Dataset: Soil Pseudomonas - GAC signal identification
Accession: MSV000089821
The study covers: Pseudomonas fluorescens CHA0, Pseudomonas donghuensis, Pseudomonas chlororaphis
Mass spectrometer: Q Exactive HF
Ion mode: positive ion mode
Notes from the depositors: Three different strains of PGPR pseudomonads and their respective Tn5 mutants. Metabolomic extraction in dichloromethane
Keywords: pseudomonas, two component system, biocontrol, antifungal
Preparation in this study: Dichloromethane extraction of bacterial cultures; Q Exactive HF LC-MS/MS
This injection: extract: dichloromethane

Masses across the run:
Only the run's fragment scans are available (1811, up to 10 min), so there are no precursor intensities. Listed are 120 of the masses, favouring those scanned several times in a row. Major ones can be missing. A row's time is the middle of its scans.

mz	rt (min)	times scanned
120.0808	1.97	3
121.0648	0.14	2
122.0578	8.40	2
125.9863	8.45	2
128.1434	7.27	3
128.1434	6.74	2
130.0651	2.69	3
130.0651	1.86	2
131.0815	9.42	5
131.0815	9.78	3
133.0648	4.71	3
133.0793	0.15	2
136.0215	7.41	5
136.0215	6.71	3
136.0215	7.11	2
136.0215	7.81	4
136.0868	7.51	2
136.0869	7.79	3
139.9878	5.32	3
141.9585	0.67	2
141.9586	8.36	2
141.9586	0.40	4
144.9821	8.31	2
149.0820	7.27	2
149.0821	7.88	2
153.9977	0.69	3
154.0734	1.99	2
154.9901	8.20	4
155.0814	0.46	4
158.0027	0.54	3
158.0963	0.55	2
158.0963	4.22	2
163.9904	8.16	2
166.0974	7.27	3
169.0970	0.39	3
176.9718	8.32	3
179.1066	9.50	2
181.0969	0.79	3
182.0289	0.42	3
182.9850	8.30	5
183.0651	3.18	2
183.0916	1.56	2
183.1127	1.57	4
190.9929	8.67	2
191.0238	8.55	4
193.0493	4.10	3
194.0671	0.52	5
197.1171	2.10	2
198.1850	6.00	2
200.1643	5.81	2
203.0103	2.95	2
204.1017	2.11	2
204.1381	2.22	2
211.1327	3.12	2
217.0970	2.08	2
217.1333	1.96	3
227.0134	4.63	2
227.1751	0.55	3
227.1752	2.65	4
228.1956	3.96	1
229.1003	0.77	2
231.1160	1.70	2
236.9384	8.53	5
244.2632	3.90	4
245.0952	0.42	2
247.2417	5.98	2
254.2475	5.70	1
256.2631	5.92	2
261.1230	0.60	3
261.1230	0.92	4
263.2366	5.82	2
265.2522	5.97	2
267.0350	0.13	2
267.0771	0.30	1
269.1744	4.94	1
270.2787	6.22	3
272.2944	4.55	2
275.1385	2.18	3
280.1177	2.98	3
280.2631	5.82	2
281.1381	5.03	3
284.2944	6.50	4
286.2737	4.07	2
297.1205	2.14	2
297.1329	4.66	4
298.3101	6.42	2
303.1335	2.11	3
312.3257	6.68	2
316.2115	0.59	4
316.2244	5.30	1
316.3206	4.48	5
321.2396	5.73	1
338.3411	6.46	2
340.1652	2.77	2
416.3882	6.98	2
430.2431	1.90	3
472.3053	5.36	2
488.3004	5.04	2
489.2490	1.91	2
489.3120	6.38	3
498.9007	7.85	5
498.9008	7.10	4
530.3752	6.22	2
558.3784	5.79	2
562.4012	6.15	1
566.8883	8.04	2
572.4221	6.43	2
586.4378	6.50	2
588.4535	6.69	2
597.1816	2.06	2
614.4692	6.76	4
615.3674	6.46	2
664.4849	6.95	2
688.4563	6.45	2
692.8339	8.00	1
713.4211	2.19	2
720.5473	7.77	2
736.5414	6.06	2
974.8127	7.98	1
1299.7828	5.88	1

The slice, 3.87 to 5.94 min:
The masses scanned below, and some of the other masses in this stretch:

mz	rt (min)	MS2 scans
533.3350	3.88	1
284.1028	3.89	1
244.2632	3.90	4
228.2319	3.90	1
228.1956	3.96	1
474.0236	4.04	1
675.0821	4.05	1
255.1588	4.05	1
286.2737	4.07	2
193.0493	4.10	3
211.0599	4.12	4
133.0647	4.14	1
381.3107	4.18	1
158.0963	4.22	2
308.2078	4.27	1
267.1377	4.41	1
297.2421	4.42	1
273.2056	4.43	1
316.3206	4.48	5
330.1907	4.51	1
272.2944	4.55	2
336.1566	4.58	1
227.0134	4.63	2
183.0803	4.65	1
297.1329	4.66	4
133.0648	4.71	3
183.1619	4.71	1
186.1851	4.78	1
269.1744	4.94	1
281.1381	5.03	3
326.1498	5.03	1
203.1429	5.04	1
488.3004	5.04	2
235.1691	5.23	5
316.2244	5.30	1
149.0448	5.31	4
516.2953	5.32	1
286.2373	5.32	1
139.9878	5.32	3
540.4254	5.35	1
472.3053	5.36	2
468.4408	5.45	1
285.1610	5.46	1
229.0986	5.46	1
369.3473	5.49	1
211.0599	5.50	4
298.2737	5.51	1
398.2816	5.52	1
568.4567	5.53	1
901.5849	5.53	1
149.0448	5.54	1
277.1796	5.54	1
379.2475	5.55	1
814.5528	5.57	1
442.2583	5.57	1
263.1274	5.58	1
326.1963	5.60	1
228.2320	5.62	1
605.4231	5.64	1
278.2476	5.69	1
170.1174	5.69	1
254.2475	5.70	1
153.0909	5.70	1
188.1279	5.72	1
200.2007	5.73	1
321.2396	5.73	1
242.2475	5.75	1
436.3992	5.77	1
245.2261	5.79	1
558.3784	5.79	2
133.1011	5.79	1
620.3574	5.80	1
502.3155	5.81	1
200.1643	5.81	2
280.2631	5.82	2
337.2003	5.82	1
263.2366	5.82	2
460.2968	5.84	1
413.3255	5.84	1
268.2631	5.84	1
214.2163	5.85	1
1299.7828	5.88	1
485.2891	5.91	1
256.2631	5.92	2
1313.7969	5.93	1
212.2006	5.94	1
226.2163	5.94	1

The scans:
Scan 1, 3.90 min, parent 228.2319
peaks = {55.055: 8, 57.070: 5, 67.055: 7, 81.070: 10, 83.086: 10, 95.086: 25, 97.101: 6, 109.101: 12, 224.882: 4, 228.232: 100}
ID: The ion is C14H30NO+. Estimated probability 1.00.
Peak assignments: 55.055 C4H7+; 57.070 C4H9+; 67.055 C5H7+; 81.070 C6H9+; 83.086 C6H11+; 95.086 C7H11+; 97.101 C7H13+; 109.101 C8H13+; 228.232 C14H30NO+ (precursor)

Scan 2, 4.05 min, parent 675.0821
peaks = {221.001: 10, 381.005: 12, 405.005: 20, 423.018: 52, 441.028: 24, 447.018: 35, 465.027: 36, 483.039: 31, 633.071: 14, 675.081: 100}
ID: Mass differences fit C2H2O to 633.071. No confident formula. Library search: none.

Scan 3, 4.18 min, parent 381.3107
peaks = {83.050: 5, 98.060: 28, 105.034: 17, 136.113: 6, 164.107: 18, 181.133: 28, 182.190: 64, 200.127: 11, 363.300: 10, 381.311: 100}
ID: C22H41N2O3+; most likely C22H40N2O3 as [M+H]+. No structure assigned. Estimated probability 0.87.
Structure candidates for C22H40N2O3 [M+H]+, most likely first: CC1(C)CC2(CC(C)(C)N1O)OC1(CCCCCCCCCCC1)NC2=O: 29%; CC1(C)CC2(CC(C)(CO)N1)OC1(CCCCCCCCCCC1)NC2=O (in silico): 4%; not listed: 67%
Peak assignments: 83.050 C5H7O+; 98.060 C5H8NO+; 105.034 C7H5O+; 136.113 C9H14N+; 164.107 C10H14NO+; 181.133 C10H17N2O+; 182.190 C12H24N+; 200.127 C10H18NO3+; 363.300 C22H39N2O2+ (H2O lost); 381.311 C22H41N2O3+ (precursor)

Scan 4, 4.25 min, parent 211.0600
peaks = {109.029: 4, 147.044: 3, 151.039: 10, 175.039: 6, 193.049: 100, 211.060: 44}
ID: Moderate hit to 2,4-diacetylphloroglucinol, Oc1cc(O)c(C(C)=O)c(O)c1C(C)=O; C10H10O5 as [M+H]+. The formula is firmer than the structure. Class: Organooxygen compounds.
Peak assignments: 109.029 C6H5O2+; 147.044 C9H7O2+ (CH2O2 + H2O lost); 151.039 C8H7O3+ (C2H4O2 lost); 175.039 C10H7O3+ (2 H2O lost); 193.049 C10H9O4+ (H2O lost); 211.060 C10H11O5+ (precursor)

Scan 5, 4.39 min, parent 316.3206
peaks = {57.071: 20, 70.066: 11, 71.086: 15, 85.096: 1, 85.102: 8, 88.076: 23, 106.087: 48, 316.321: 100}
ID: The ion is C19H42NO2+. Estimated probability 1.00.
Peak assignments: 57.071 C4H9+; 71.086 C5H11+; 85.102 C6H13+; 316.321 C19H42NO2+ (precursor)

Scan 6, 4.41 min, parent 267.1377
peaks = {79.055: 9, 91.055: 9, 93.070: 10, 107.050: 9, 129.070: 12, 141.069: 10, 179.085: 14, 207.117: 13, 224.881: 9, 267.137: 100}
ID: The ion is C18H19O2+. Estimated probability 0.99.
Peak assignments: 79.055 C6H7+; 91.055 C7H7+; 93.070 C7H9+; 107.050 C7H7O+; 129.070 C10H9+; 141.069 C11H9+; 179.085 C14H11+ (C4H8O2 lost); 207.117 C16H15+ (C2H4O2 lost); 267.137 C18H19O2+ (precursor)

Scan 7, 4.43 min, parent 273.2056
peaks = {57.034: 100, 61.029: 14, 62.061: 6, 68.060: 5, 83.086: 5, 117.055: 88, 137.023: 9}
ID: C15H29O4+; most likely C15H28O4 as [M+H]+. No structure assigned. Estimated probability 0.93.
Structure candidates for C15H28O4 [M+H]+, most likely first: (2-nonyl-1,3-dioxolan-4-yl)methyl acetate, CCCCCCCCCC1OCC(COC(C)=O)O1: 43%; not listed: 57%
Peak assignments: 57.034 C3H5O+; 61.029 C2H5O2+; 83.086 C6H11+; 117.055 C5H9O3+

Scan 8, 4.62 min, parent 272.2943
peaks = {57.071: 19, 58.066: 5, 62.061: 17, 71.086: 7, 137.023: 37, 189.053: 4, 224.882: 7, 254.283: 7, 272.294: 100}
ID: Tentative composition C17H38NO+.

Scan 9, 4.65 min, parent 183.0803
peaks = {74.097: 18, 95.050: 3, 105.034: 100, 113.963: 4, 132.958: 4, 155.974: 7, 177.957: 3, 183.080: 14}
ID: Benzophenone, O=C(c1ccccc1)c1ccccc1; C13H10O, [M+H]+. No standard was run. Estimated probability 0.96. Class: Benzene and substituted derivatives.
Structure candidates for C13H10O [M+H]+, most likely first: Benzophenone, O=C(c1ccccc1)c1ccccc1: 96%; not listed: 4%
Peak assignments: 105.034 C7H5O+ benzoyl; 183.080 C13H11O+ (precursor)

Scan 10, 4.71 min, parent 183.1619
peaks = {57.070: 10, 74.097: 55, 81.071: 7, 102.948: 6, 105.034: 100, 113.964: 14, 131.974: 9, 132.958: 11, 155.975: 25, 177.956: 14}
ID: Small ions: 74.097 C4H12N+. No confident formula. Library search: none.

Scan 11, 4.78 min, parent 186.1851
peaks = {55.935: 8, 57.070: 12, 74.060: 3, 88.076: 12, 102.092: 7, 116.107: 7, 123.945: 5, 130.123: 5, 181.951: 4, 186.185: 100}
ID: C11H24NO+; most likely C11H23NO as [M+H]+. No structure assigned. Estimated probability 0.96.
Peak assignments: 57.070 C4H9+; 74.060 C3H8NO+; 88.076 C4H10NO+ (C7H14 lost); 102.092 C5H12NO+ (C6H12 lost); 116.107 C6H14NO+ (C5H10 lost); 130.123 C7H16NO+ (C4H8 lost); 186.185 C11H24NO+ (precursor)

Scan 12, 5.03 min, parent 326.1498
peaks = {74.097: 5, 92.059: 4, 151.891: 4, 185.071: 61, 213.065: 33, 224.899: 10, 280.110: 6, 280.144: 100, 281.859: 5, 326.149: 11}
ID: C18H20N3O3+; most likely C18H19N3O3 as [M+H]+. No structure assigned. Estimated probability 0.98.
Structure candidates for C18H19N3O3 [M+H]+, most likely first: CCC(C)C(NC(=O)c1cc2c(cn1)[nH]c1ccccc12)C(=O)O: 5%; CC(C)CC(NC(=O)c1nccc2c1[nH]c1ccccc12)C(=O)O (in silico): 4%; CC(C)CC(NC(=O)c1cc2c(cn1)[nH]c1ccccc12)C(=O)O: 3%; not listed: 88%
Peak assignments: 74.097 C4H12N+; 185.071 C11H9N2O+; 213.065 C12H9N2O2+; 280.144 C17H18N3O+ (CH2O2 lost); 326.149 C18H20N3O3+ (precursor)

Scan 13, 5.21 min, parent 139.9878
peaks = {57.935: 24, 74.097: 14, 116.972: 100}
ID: Likely inorganic or metal-containing ion. A better scan would help confirm this. Estimated probability 0.78.

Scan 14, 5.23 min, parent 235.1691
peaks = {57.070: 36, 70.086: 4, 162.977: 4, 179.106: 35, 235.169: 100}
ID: Tentatively 3,5-Ditert-butyl-4-hydroxybenzaldehyde, CC(C)(C)c1cc(C=O)cc(C(C)(C)C)c1O or a related isomer (C15H22O2, [M+H]+). Estimated probability 0.52.
Structure candidates for C15H22O2 [M+H]+, most likely first: 3,5-Ditert-butyl-4-hydroxybenzaldehyde, CC(C)(C)c1cc(C=O)cc(C(C)(C)C)c1O: 48%; 3,5-Di-tert-butylsalicylaldehyde, CC(C)(C)c1cc(C=O)c(O)c(C(C)(C)C)c1: 8%; not listed: 44%
Peak assignments: 57.070 C4H9+; 179.106 C11H15O2+ (C4H8 lost); 235.169 C15H23O2+ (precursor)

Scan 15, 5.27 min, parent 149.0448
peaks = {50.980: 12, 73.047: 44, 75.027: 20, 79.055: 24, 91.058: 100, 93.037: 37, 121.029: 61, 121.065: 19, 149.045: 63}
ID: Small ions: 79.055 C6H7+. No confident formula. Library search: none.

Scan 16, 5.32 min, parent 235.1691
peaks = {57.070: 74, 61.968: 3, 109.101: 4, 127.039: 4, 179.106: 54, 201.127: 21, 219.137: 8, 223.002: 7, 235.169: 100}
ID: Likely 3,5-Ditert-butyl-4-hydroxybenzaldehyde, CC(C)(C)c1cc(C=O)cc(C(C)(C)C)c1O (C15H22O2, [M+H]+). Estimated probability 0.89.
Structure candidates for C15H22O2 [M+H]+, most likely first: 3,5-Ditert-butyl-4-hydroxybenzaldehyde, CC(C)(C)c1cc(C=O)cc(C(C)(C)C)c1O: 89%; 3,5-Di-tert-butylsalicylaldehyde, CC(C)(C)c1cc(C=O)c(O)c(C(C)(C)C)c1: 6%; not listed: 5%
Peak assignments: 57.070 C4H9+ (piece *C(C)(C)C); 109.101 C8H13+; 179.106 C11H15O2+ (piece *c1cc(C=O)cc(C(C)(C)C)c1O); 201.127 C14H17O+; 235.169 C15H23O2+ (precursor)

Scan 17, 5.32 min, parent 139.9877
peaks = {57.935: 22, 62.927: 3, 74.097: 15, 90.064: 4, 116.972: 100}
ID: Likely inorganic or metal-containing ion. Estimated probability 0.65.

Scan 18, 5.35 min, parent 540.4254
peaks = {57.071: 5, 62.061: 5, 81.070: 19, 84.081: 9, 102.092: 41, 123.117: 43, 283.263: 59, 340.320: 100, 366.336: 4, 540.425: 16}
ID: The ion is C31H58NO6+. Estimated probability 0.99. Class: Fatty Acyls.
Peak assignments: 57.071 C4H9+; 62.061 C2H8NO+; 81.070 C6H9+; 84.081 C5H10N+; 102.092 C5H12NO+; 123.117 C9H15+; 283.263 C18H35O2+; 340.320 C21H42NO2+; 366.336 C23H44NO2+; 540.425 C31H58NO6+ (precursor)

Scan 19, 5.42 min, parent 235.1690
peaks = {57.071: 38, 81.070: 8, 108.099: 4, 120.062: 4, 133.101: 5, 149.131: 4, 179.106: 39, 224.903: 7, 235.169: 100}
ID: Likely 3,5-Ditert-butyl-4-hydroxybenzaldehyde, CC(C)(C)c1cc(C=O)cc(C(C)(C)C)c1O (C15H22O2, [M+H]+). Estimated probability 0.73.
Structure candidates for C15H22O2 [M+H]+, most likely first: 3,5-Ditert-butyl-4-hydroxybenzaldehyde, CC(C)(C)c1cc(C=O)cc(C(C)(C)C)c1O: 73%; 3,5-Di-tert-butylsalicylaldehyde, CC(C)(C)c1cc(C=O)c(O)c(C(C)(C)C)c1: 6%; not listed: 21%
Peak assignments: 57.071 C4H9+ (piece *C(C)(C)C); 81.070 C6H9+; 133.101 C10H13+; 179.106 C11H15O2+ (piece *c1cc(C=O)cc(C(C)(C)C)c1O); 235.169 C15H23O2+ (precursor)

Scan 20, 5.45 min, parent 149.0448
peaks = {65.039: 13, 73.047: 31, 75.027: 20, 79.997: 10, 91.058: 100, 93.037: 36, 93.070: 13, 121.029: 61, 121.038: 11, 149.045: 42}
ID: No confident formula. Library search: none.

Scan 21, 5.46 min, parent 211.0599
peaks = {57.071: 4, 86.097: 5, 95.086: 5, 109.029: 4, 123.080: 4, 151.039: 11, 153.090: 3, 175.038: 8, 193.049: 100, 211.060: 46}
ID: Likely 2,4-diacetylphloroglucinol, CC(=O)c1c(O)cc(O)c(C(C)=O)c1O (C10H10O5, [M+H]+). Estimated probability 0.77.
Structure candidates for C10H10O5 [M+H]+, most likely first: 2,4-diacetylphloroglucinol, CC(=O)c1c(O)cc(O)c(C(C)=O)c1O: 77%; not listed: 23%
Peak assignments: 95.086 C7H11+; 109.029 C6H5O2+; 151.039 C8H7O3+ (C2H4O2 lost); 175.038 C10H7O3+ (2 H2O lost); 193.049 C10H9O4+ (H2O lost); 211.060 C10H11O5+ (precursor)

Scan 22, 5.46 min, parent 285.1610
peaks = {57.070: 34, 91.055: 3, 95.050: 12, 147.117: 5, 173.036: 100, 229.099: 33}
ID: C15H26O3P+; most likely C15H25O3P as [M+H]+. No structure assigned. Estimated probability 0.98.
Structure candidates for C15H25O3P [M+H]+, most likely first: (2,4-ditert-butylphenoxy)-methylphosphinic acid, CC(C)(C)c1ccc(OP(C)(=O)O)c(C(C)(C)C)c1: 32%; (2,4-ditert-butylphenyl) methyl hydrogen phosphite, COP(O)Oc1ccc(C(C)(C)C)cc1C(C)(C)C: 18%; not listed: 50%
Peak assignments: 57.070 C4H9+; 147.117 C11H15+; 173.036 C7H10O3P+; 229.099 C11H18O3P+ (C4H8 lost)

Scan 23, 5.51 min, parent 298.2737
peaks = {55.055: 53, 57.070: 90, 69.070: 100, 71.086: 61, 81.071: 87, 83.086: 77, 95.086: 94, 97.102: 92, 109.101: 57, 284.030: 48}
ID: The ion is C18H36NO2+. Estimated probability 1.00.
Peak assignments: 55.055 C4H7+; 57.070 C4H9+; 69.070 C5H9+; 71.086 C5H11+; 81.071 C6H9+; 83.086 C6H11+; 95.086 C7H11+; 97.102 C7H13+; 109.101 C8H13+

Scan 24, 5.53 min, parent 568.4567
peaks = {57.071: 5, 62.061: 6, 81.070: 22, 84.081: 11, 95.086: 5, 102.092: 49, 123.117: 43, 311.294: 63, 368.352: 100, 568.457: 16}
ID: The ion is C33H62NO6+. Estimated probability 0.99. Class: Fatty Acyls.
Peak assignments: 57.071 C4H9+; 62.061 C2H8NO+; 81.070 C6H9+; 84.081 C5H10N+; 95.086 C7H11+; 102.092 C5H12NO+; 123.117 C9H15+; 311.294 C20H39O2+; 368.352 C23H46NO2+; 568.457 C33H62NO6+ (precursor)

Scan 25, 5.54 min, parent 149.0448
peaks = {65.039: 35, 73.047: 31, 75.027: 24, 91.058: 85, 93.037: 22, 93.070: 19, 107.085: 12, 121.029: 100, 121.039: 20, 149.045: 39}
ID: No confident formula. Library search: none.

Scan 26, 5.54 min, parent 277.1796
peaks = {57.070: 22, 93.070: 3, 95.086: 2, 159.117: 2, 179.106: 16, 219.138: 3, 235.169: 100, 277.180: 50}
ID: The ion is C17H25O3+. Estimated probability 0.99.
Peak assignments: 57.070 C4H9+; 179.106 C11H15O2+ (C6H10O lost); 235.169 C15H23O2+ (C2H2O lost); 277.180 C17H25O3+ (precursor)

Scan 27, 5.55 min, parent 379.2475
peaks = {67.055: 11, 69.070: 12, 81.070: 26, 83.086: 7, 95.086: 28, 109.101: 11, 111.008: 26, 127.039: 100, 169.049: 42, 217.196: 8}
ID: The ion is C22H35O5+. Estimated probability 0.99.
Peak assignments: 67.055 C5H7+; 69.070 C5H9+; 81.070 C6H9+; 83.086 C6H11+; 95.086 C7H11+; 109.101 C8H13+; 111.008 C5H3O3+; 127.039 C6H7O3+; 169.049 C8H9O4+; 217.196 C16H25+

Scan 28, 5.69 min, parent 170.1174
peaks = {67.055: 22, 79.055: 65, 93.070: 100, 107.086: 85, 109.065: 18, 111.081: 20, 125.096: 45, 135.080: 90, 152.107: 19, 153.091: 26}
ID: The ion is C9H16NO2+. Estimated probability 1.00.
Peak assignments: 67.055 C5H7+; 79.055 C6H7+ (C3H9NO2 lost); 93.070 C7H9+ (C2H7NO2 lost); 107.086 C8H11+ (CH5NO2 lost); 109.065 C7H9O+ (C2H7NO lost); 111.081 C7H11O+ (C2H5NO lost); 125.096 C8H13O+ (CH3NO lost); 135.080 C9H11O+ (H2O + NH3 lost); 152.107 C9H14NO+ (H2O lost); 153.091 C9H13O2+ (NH3 lost)

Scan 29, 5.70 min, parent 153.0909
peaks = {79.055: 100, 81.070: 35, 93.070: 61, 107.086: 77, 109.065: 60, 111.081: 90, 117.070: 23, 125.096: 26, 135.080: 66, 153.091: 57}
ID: The ion is C9H13O2+. Estimated probability 1.00.
Peak assignments: 79.055 C6H7+ (C3H6O2 lost); 81.070 C6H9+ (C3H4O2 lost); 93.070 C7H9+ (C2H4O2 lost); 107.086 C8H11+ (CH2O2 lost); 109.065 C7H9O+ (C2H4O lost); 111.081 C7H11O+ (C2H2O lost); 117.070 C9H9+ (2 H2O lost); 125.096 C8H13O+ (CO lost); 135.080 C9H11O+ (H2O lost); 153.091 C9H13O2+ (precursor)

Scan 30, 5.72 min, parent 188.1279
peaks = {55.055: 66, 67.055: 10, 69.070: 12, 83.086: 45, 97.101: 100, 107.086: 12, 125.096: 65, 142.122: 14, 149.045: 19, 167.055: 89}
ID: C9H18NO3+; most likely C9H17NO3 as [M+H]+. No structure assigned. Estimated probability 0.91.
Peak assignments: 55.055 C4H7+; 67.055 C5H7+; 69.070 C5H9+; 83.086 C6H11+; 97.101 C7H13+ (C2H5NO3 lost); 107.086 C8H11+; 125.096 C8H13O+ (CH5NO2 lost); 142.122 C8H16NO+ (CH2O2 lost)

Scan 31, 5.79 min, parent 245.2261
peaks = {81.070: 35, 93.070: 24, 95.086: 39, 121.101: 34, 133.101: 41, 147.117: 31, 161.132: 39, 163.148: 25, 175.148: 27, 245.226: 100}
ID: Formula only (level 4): ion C18H29+; adduct uncertain.
Peak assignments: 81.070 C6H9+; 93.070 C7H9+; 95.086 C7H11+; 121.101 C9H13+; 133.101 C10H13+; 147.117 C11H15+ (C7H14 lost); 161.132 C12H17+ (C6H12 lost); 163.148 C12H19+ (C6H10 lost); 175.148 C13H19+ (C5H10 lost); 245.226 C18H29+ (precursor)

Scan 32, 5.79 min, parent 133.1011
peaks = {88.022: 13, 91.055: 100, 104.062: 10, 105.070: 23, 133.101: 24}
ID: The ion is C10H13+. May be an in-source fragment. Estimated probability 0.99.
Peak assignments: 91.055 C7H7+ (C3H6 lost); 104.062 C8H8+•; 105.070 C8H9+ (C2H4 lost); 133.101 C10H13+ (precursor)

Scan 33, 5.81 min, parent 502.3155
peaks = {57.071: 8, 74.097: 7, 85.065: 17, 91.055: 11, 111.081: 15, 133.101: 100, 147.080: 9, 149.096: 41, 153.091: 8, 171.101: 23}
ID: The ion is C29H44NO6+. Estimated probability 1.00. Class: Benzene and substituted derivatives.
Peak assignments: 57.071 C4H9+; 85.065 C5H9O+; 91.055 C7H7+; 111.081 C7H11O+; 133.101 C10H13+; 147.080 C10H11O+; 149.096 C10H13O+; 153.091 C9H13O2+; 171.101 C9H15O3+

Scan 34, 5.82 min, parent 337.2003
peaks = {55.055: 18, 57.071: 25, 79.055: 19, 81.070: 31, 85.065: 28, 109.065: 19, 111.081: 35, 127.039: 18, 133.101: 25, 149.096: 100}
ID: C19H29O5+; most likely C19H28O5 as [M+H]+. No structure assigned. Estimated probability 0.93.
Peak assignments: 55.055 C4H7+; 57.071 C4H9+; 79.055 C6H7+; 81.070 C6H9+; 85.065 C5H9O+; 109.065 C7H9O+; 111.081 C7H11O+; 127.039 C6H7O3+; 133.101 C10H13+; 149.096 C10H13O+

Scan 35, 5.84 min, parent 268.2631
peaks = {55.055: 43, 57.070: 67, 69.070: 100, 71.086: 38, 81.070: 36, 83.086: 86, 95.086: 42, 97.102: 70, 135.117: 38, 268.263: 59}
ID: The ion is C17H34NO+. Estimated probability 1.00. Class: Fatty Acyls.
Peak assignments: 55.055 C4H7+; 57.070 C4H9+; 69.070 C5H9+; 71.086 C5H11+; 81.070 C6H9+; 83.086 C6H11+; 95.086 C7H11+; 97.102 C7H13+; 135.117 C10H15+; 268.263 C17H34NO+ (precursor)

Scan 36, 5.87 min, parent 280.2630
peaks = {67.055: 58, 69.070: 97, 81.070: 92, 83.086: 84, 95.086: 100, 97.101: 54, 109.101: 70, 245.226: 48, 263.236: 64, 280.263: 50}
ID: A weak lead: FA 18:2 amide, C18H33NO, [M+H]+. Estimated probability 0.66.
Peak assignments: 67.055 C5H7+; 69.070 C5H9+; 81.070 C6H9+; 83.086 C6H11+; 95.086 C7H11+; 97.101 C7H13+; 109.101 C8H13+; 245.226 C18H29+ (H2O + NH3 lost); 263.236 C18H31O+ (NH3 lost); 280.263 C18H34NO+ (precursor)

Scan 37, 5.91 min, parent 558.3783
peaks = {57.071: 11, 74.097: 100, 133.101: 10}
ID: Ranked ion formulas (unconfirmed): C33H52NO6+ 0.79. Assuming C33H52NO6+: fragments: 133.101 C10H13+, 74.097 C4H12N+, 57.071 C4H9+. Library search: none.

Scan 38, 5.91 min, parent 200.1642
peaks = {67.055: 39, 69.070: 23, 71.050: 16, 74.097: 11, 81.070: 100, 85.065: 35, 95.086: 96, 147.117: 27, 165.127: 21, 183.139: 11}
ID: The ion is C11H22NO2+. Estimated probability 0.99.
Peak assignments: 67.055 C5H7+; 69.070 C5H9+; 71.050 C4H7O+; 74.097 C4H12N+; 81.070 C6H9+; 85.065 C5H9O+; 95.086 C7H11+; 147.117 C11H15+ (2 H2O + NH3 lost); 165.127 C11H17O+ (H2O + NH3 lost); 183.139 C11H19O2+ (NH3 lost)

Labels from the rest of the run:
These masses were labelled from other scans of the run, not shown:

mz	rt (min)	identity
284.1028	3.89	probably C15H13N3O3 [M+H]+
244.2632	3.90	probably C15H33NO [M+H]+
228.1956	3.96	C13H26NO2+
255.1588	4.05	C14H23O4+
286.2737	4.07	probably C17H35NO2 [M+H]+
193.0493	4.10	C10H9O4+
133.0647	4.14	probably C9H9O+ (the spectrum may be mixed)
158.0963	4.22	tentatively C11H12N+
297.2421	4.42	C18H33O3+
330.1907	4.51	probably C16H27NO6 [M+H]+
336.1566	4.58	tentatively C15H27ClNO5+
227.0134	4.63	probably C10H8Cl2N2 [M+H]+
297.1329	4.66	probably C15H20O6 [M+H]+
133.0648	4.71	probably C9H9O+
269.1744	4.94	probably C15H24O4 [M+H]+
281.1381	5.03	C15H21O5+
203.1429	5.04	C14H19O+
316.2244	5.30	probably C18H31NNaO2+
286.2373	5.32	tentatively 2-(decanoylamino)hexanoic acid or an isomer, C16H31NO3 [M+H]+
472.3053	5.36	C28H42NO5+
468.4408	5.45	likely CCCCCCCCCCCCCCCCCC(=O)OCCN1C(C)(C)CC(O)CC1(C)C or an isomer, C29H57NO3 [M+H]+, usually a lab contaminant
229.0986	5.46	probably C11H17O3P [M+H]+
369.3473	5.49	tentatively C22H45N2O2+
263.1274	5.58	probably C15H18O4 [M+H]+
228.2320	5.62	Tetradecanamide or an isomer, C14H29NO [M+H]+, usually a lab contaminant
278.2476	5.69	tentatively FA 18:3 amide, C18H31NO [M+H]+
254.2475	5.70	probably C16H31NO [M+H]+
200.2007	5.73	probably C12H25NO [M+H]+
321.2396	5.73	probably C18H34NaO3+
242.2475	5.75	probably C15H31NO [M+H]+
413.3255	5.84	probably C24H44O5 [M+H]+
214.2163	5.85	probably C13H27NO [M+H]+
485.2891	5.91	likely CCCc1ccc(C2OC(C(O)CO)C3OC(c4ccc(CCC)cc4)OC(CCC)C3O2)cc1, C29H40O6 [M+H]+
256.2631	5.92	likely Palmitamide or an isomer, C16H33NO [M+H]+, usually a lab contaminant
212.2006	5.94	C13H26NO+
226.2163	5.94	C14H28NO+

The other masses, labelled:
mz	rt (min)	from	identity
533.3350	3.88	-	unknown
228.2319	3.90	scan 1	C14H30NO+
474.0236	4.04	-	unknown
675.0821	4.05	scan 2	unknown
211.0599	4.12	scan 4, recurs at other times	tentatively 2,4-diacetylphloroglucinol or an isomer, C10H10O5 [M+H]+ (perhaps background, or a peak's tail)
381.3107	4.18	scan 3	probably C22H40N2O3 [M+H]+
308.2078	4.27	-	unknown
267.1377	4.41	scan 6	C18H19O2+
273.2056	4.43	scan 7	probably C15H28O4 [M+H]+
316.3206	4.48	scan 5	C19H42NO2+
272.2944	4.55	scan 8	tentatively C17H38NO+
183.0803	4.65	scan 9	Benzophenone, C13H10O [M+H]+, usually a lab contaminant
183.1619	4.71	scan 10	unknown
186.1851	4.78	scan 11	probably C11H23NO [M+H]+
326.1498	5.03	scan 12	probably C18H19N3O3 [M+H]+
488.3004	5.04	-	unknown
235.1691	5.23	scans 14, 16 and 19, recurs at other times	likely 3,5-Ditert-butyl-4-hydroxybenzaldehyde, C15H22O2 [M+H]+, usually a lab contaminant (perhaps background, or a peak's tail)
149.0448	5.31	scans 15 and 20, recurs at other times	unknown (perhaps background, or a peak's tail)
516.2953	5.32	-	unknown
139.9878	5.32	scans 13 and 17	probably an inorganic or metal-containing ion
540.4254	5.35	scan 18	C31H58NO6+
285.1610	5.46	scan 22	probably C15H25O3P [M+H]+
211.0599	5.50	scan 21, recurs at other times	likely 2,4-diacetylphloroglucinol, C10H10O5 [M+H]+ (perhaps background, or a peak's tail)
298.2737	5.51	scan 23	C18H36NO2+
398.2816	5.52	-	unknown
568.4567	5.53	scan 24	C33H62NO6+
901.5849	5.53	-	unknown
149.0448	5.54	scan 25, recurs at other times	unknown (perhaps background, or a peak's tail)
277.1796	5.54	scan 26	C17H25O3+
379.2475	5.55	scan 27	C22H35O5+
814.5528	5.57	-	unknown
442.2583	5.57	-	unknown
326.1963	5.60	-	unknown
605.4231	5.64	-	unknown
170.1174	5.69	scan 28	C9H16NO2+
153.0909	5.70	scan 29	C9H13O2+
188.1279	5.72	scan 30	probably C9H17NO3 [M+H]+
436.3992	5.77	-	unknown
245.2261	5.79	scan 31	C18H29+
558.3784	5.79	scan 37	unknown
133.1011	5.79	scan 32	C10H13+
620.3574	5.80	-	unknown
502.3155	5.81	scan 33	C29H44NO6+
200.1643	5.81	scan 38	C11H22NO2+
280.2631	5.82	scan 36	tentatively FA 18:2 amide, C18H33NO [M+H]+
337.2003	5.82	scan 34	probably C19H28O5 [M+H]+
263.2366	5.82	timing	probably [M+H-NH3]+ of the molecule that gives 280.2631 (tentatively FA 18:2 amide)
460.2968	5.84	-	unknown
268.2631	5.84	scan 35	C17H34NO+
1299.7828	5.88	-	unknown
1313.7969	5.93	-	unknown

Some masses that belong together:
- At 5.82 min, 2 masses probably come from one molecule, tentatively FA 18:2 amide (C18H33NO): 280.2631 [M+H]+ and 263.2366 [M+H-NH3]+.